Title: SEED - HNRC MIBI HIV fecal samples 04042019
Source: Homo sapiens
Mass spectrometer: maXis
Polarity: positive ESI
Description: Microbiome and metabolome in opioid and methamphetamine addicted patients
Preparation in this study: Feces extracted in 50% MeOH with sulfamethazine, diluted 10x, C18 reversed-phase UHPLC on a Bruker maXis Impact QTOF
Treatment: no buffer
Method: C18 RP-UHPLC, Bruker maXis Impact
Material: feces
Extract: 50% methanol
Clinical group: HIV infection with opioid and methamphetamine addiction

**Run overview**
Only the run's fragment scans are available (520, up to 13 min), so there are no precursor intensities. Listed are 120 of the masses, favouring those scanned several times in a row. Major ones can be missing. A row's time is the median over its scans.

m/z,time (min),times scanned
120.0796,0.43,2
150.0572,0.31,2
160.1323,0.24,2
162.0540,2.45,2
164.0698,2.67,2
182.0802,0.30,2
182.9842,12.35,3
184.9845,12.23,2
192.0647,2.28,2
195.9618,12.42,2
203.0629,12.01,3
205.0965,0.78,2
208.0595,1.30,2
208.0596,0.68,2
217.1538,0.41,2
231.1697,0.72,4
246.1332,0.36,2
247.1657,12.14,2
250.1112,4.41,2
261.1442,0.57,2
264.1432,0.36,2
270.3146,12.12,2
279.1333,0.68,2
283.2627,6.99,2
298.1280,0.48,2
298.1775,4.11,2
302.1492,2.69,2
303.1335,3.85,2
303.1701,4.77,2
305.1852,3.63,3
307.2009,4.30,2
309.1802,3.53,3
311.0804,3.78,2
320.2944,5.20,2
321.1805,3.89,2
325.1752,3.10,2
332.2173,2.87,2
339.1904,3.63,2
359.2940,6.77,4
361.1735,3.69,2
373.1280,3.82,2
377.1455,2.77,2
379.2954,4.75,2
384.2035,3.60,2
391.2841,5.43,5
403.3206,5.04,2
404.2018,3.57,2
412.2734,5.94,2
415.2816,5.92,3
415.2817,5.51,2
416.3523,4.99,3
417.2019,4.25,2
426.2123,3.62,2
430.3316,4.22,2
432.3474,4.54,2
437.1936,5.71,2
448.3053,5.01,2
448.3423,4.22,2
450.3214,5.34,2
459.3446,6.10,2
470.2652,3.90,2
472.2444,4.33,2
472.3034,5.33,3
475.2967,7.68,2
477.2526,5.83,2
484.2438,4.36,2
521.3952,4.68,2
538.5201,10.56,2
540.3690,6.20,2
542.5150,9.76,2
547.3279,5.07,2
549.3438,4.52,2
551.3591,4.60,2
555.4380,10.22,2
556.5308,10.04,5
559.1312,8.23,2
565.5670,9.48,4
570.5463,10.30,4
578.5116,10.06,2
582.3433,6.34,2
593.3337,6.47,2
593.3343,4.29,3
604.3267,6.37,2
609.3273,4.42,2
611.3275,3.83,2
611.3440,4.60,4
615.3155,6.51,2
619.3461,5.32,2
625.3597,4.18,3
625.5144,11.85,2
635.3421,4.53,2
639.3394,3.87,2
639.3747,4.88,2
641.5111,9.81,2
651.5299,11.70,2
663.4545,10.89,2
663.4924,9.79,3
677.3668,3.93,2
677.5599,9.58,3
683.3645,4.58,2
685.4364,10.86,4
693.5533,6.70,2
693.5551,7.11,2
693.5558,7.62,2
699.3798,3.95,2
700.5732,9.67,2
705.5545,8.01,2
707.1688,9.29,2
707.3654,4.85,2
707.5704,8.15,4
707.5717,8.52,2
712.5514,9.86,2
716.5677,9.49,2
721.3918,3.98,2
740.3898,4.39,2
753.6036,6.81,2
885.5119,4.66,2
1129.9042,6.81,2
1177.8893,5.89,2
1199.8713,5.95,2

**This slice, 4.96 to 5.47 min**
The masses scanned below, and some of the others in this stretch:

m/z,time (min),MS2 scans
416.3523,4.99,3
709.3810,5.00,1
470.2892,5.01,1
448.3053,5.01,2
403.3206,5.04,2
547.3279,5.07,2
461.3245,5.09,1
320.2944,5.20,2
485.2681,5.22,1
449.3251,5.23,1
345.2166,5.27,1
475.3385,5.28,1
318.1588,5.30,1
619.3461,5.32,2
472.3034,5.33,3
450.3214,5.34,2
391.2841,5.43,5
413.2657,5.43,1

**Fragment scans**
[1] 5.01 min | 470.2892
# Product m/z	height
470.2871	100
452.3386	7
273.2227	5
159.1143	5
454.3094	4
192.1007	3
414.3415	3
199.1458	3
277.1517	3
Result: Composition C26H41NNaO5+; not identified further. Another ion of the same compound would help confirm this.

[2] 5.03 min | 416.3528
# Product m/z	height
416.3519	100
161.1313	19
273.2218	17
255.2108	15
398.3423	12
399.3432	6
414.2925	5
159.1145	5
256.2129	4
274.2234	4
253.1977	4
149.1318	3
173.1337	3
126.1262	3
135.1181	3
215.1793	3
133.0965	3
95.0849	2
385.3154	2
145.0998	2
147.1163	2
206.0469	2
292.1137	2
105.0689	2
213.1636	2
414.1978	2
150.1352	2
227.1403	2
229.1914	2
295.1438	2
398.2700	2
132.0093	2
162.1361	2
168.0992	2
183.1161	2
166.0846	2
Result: Composition C27H46NO2+; not identified further. This scan alone may not settle the call.

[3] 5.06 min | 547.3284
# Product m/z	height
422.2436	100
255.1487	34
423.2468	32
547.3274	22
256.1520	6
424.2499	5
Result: Likely formula C32H42N4O4 ([M+H]+, ion C32H43N4O4+). Likely class: Tetrapyrroles and derivatives.
Assigned peaks: 547.3274 C32H43N4O4+ precursor; 255.1487 C16H19N2O+

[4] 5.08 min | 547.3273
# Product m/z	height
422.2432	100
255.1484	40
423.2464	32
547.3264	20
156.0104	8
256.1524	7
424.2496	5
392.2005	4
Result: Likely formula C32H42N4O4 ([M+H]+, ion C32H43N4O4+).
Assigned peaks: 547.3264 C32H43N4O4+ precursor; 255.1484 C16H19N2O+

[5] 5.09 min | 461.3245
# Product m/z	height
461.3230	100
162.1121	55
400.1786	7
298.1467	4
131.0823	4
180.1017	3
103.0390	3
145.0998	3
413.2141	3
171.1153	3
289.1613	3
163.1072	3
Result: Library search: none. No formula scored well. By mass alone: 162.1121 C7H16NO3+, 145.0998 C11H13+, 103.0390 C4H7O3+.

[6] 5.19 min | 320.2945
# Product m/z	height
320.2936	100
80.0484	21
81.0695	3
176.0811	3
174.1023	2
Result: Tentative composition C21H38NO+.
Assigned peaks: 320.2936 C21H38NO+ precursor; 81.0695 C6H9+; 80.0484 C5H6N+
Candidates for C21H38NO [M]+, with the chance of each: 16-pyridin-1-ium-1-ylhexadecan-1-ol, OCCCCCCCCCCCCCCCC[n+]1ccccc1, p=0.11; 1-pyridin-1-ium-1-ylhexadecan-3-ol, CCCCCCCCCCCCCC(O)CC[n+]1ccccc1, p=0.03; something else, p=0.86

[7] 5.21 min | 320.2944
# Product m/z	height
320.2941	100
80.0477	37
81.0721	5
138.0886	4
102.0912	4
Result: Likely formula C21H38NO ([M]+, ion C21H38NO+). Likely class: Pyridines and derivatives. This scan alone may not settle the call.
Assigned peaks: 320.2941 C21H38NO+ precursor; 102.0912 C5H12NO+; 80.0477 C5H6N+
Candidates for C21H38NO [M]+, with the chance of each: 16-pyridin-1-ium-1-ylhexadecan-1-ol, OCCCCCCCCCCCCCCCC[n+]1ccccc1, p=0.15; something else, p=0.85

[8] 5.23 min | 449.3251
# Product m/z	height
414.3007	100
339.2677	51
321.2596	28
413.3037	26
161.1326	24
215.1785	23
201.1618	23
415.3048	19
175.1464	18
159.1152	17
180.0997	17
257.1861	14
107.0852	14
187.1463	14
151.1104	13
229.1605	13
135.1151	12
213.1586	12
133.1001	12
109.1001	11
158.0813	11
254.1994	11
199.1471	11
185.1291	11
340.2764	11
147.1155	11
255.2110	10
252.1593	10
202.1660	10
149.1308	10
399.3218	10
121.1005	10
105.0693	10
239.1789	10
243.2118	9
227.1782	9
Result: Tentative composition C27H45O5+.
Assigned peaks: 413.3037 C27H41O3+ (loss of 2 H2O); 340.2764 C24H36O+•; 339.2677 C24H35O+; 321.2596 C17H37O5+; 255.2110 C19H27+; 254.1994 C19H26+•; 239.1789 C18H23+; 227.1782 C17H23+; 215.1785 C16H23+; 201.1618 C15H21+; 199.1471 C15H19+; 187.1463 C14H19+; 175.1464 C13H19+; 161.1326 C12H17+; 159.1152 C12H15+; 151.1104 C10H15O+; 149.1308 C11H17+; 147.1155 C11H15+; 135.1151 C10H15+; 133.1001 C10H13+; 121.1005 C9H13+; 109.1001 C8H13+; 107.0852 C8H11+; 105.0693 C8H9+
Candidates for C27H44O5 [M+H]+, with the chance of each: CC(CCC(=O)OCC(O)CO)C1CCC2C3CC=C4CC(O)CCC4(C)C3CCC12C (in silico), p=0.13; something else, p=0.87

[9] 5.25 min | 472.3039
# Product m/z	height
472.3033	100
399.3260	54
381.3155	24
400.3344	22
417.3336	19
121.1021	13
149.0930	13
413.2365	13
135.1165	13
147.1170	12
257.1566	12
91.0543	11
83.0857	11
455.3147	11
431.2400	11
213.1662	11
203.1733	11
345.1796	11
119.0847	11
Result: Tentative composition C26H43NNaO5+. This scan alone may not settle the call.

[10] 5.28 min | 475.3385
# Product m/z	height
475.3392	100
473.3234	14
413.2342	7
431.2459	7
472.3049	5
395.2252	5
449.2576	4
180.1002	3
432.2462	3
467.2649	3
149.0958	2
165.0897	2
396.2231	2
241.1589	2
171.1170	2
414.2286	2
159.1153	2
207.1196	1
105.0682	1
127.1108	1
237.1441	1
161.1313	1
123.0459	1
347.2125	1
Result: Composition C27H48NaO5+; not identified further. Another ion of the same compound would help confirm this.

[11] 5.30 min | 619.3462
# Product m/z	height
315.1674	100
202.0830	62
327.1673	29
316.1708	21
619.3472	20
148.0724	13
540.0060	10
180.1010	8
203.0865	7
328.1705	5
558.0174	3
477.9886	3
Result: Likely Stercobilinogen, CCC1C(=O)NC(Cc2[nH]c(Cc3[nH]c(CC4NC(=O)C(C)C4CC)c(C)c3CCC(=O)O)c(CCC(=O)O)c2C)C1C (C33H48N4O6, [M+Na]+).
Assigned peaks: 619.3472 C33H48N4NaO6+ precursor; 202.0830 C10H13NNaO2+; 180.1010 C10H14NO2+; 148.0724 C7H11NNaO+
Candidates for C33H48N4O6 [M+Na]+, with the chance of each: Stercobilinogen, CCC1C(=O)NC(Cc2[nH]c(Cc3[nH]c(CC4NC(=O)C(C)C4CC)c(C)c3CCC(=O)O)c(CCC(=O)O)c2C)C1C, p=0.71; something else, p=0.29

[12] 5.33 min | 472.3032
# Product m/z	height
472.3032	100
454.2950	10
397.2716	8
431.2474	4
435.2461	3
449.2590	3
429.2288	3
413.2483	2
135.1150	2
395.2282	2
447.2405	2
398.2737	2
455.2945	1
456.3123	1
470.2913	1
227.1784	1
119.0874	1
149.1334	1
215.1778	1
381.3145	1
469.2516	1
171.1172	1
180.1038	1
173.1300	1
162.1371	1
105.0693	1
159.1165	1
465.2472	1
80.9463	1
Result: Tentative composition C26H43NNaO5+.

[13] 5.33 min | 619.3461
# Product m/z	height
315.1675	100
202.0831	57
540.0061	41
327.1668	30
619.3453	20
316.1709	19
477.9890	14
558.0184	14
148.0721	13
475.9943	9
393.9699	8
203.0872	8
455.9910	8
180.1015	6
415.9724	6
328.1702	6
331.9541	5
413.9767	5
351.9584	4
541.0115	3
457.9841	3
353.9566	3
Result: Likely Stercobilinogen, CCC1C(=O)NC(Cc2[nH]c(Cc3[nH]c(CC4NC(=O)C(C)C4CC)c(C)c3CCC(=O)O)c(CCC(=O)O)c2C)C1C (C33H48N4O6, [M+Na]+).
Assigned peaks: 619.3453 C33H48N4NaO6+ precursor; 202.0831 C10H13NNaO2+; 180.1015 C10H14NO2+; 148.0721 C7H11NNaO+
Candidates for C33H48N4O6 [M+Na]+, with the chance of each: Stercobilinogen, CCC1C(=O)NC(Cc2[nH]c(Cc3[nH]c(CC4NC(=O)C(C)C4CC)c(C)c3CCC(=O)O)c(CCC(=O)O)c2C)C1C, p=0.71; something else, p=0.29

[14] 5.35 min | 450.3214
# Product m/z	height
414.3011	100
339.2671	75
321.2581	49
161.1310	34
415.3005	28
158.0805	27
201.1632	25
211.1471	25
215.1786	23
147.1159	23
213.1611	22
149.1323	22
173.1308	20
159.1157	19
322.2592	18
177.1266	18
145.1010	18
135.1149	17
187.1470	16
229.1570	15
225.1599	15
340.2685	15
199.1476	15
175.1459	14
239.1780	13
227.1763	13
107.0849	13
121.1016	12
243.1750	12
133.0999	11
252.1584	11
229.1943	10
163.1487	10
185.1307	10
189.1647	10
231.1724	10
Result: Putatively glycodeoxycholic acid (C26H43NO5, [M+H]+): CC(CCC(=O)NCC(=O)O)C1CCC2C3CCC4CC(O)CCC4(C)C3CC(O)C12C Stereochemistry is not determined. Belongs to Lipids and lipid-like molecules > Steroids and steroid derivatives.
Assigned peaks: 339.2671 C24H35O+; 321.2581 C24H33+; 252.1584 C14H22NO3+; 239.1780 C18H23+; 231.1724 C16H23O+; 229.1943 C17H25+; 229.1570 C16H21O+; 227.1763 C17H23+; 215.1786 C16H23+; 213.1611 C16H21+; 211.1471 C16H19+; 201.1632 C15H21+; 199.1476 C15H19+; 187.1470 C14H19+; 185.1307 C14H17+; 177.1266 C12H17O+; 175.1459 C13H19+; 173.1308 C13H17+; 161.1310 C12H17+; 159.1157 C12H15+; 158.0805 C7H12NO3+ (*C(C)CCC(=O)NCC(=O)O); 149.1323 C11H17+; 147.1159 C11H15+; 145.1010 C11H13+; 135.1149 C10H15+; 133.0999 C10H13+; 121.1016 C9H13+; 107.0849 C8H11+

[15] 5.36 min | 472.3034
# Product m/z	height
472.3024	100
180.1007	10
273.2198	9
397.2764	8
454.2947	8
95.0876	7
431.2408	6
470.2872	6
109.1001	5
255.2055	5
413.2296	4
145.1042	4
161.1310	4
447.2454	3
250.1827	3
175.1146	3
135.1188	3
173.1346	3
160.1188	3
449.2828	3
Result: Appears at about the same time as scan 14, and the two masses fit one molecule, C26H43NO5, as [M+H]+ there and [M+Na]+ here. The ion is then C26H43NNaO5+.

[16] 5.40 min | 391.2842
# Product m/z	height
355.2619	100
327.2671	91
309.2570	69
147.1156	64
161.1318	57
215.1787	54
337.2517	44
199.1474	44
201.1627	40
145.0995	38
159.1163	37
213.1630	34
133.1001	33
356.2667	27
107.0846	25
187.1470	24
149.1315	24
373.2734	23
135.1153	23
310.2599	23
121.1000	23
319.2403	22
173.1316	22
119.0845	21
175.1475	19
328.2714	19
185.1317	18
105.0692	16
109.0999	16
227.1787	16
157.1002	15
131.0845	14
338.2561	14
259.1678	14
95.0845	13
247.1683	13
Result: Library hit: 12-Ketolithocholic acid; C24H38O4; [M+H]+; CC(CCC(=O)O)C1CCC2C3CCC4CC(O)CCC4(C)C3CC(=O)C12C. Class: Steroids and steroid derivatives.
Assigned peaks: 373.2734 C24H37O3+ (loss of H2O); 355.2619 C24H35O2+ (loss of 2 H2O); 337.2517 C24H33O+ (loss of 3 H2O); 327.2671 C23H35O+ (loss of CH2O2 + H2O); 319.2403 C24H31+; 309.2570 C23H33+; 259.1678 C17H23O2+; 247.1683 C16H23O2+; 227.1787 C17H23+; 215.1787 C16H23+; 213.1630 C16H21+; 201.1627 C15H21+; 199.1474 C15H19+; 187.1470 C14H19+; 185.1317 C14H17+; 175.1475 C13H19+; 173.1316 C13H17+; 161.1318 C12H17+; 159.1163 C12H15+; 157.1002 C12H13+; 149.1315 C11H17+; 147.1156 C11H15+; 145.0995 C11H13+; 135.1153 C10H15+; 133.1001 C10H13+; 131.0845 C10H11+; 121.1000 C9H13+; 119.0845 C9H11+; 109.0999 C8H13+; 107.0846 C8H11+; 105.0692 C8H9+; 95.0845 C7H11+

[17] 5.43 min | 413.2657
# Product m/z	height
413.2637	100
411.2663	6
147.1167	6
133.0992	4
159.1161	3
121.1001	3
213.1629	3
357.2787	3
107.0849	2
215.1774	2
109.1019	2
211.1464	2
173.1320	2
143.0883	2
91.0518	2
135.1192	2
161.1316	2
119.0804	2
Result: Appears at about the same time as scan 16, and together they fit one molecule, C24H38O4, as [M+H]+ there and [M+Na]+ here. That would make the ion C24H38NaO4+.
Assigned peaks: 413.2637 C24H38NaO4+ precursor; 215.1774 C16H23+; 213.1629 C16H21+; 211.1464 C16H19+; 173.1320 C13H17+; 161.1316 C12H17+; 159.1161 C12H15+; 147.1167 C11H15+; 133.0992 C10H13+; 121.1001 C9H13+; 107.0849 C8H11+
Candidates for C24H38O4 [M+Na]+, with the chance of each: Apocholic acid, CC(CCC(=O)O)C1CCC2=C3CCC4CC(O)CCC4(C)C3CC(O)C21C, p=0.32; something else, p=0.68

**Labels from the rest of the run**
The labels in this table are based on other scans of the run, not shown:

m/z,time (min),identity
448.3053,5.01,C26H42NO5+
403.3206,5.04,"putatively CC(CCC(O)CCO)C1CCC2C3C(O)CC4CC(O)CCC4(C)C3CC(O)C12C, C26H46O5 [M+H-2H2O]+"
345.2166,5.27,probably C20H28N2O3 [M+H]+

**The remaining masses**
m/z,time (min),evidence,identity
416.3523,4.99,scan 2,probably C27H46NO2+
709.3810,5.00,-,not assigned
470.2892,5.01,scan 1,probably C26H41NNaO5+
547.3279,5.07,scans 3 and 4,probably C32H42N4O4 [M+H]+
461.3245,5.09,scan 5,not assigned
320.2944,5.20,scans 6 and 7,probably C21H38NO [M]+
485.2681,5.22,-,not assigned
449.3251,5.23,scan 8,tentatively C27H45O5+
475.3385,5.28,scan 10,probably C27H48NaO5+
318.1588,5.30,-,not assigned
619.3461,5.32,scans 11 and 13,"likely Stercobilinogen, C33H48N4O6 [M+Na]+"
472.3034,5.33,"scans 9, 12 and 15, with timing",probably [M+Na]+ of the molecule that gives 450.3214 (putatively glycodeoxycholic acid)
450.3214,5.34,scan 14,"putatively glycodeoxycholic acid, C26H43NO5 [M+H]+"
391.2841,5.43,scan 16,"putatively 12-Ketolithocholic acid, C24H38O4 [M+H]+"
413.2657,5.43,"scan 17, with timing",probably [M+Na]+ of the molecule that gives 391.2841 (putatively 12-Ketolithocholic acid)

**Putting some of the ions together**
- At 5.34 min, 2 masses probably come from one molecule, putatively glycodeoxycholic acid (C26H43NO5): 450.3214 [M+H]+ and 472.3034 [M+Na]+.
- At 5.43 min, 2 masses probably come from one molecule, putatively 12-Ketolithocholic acid (C24H38O4): 391.2841 [M+H]+ and 413.2657 [M+Na]+.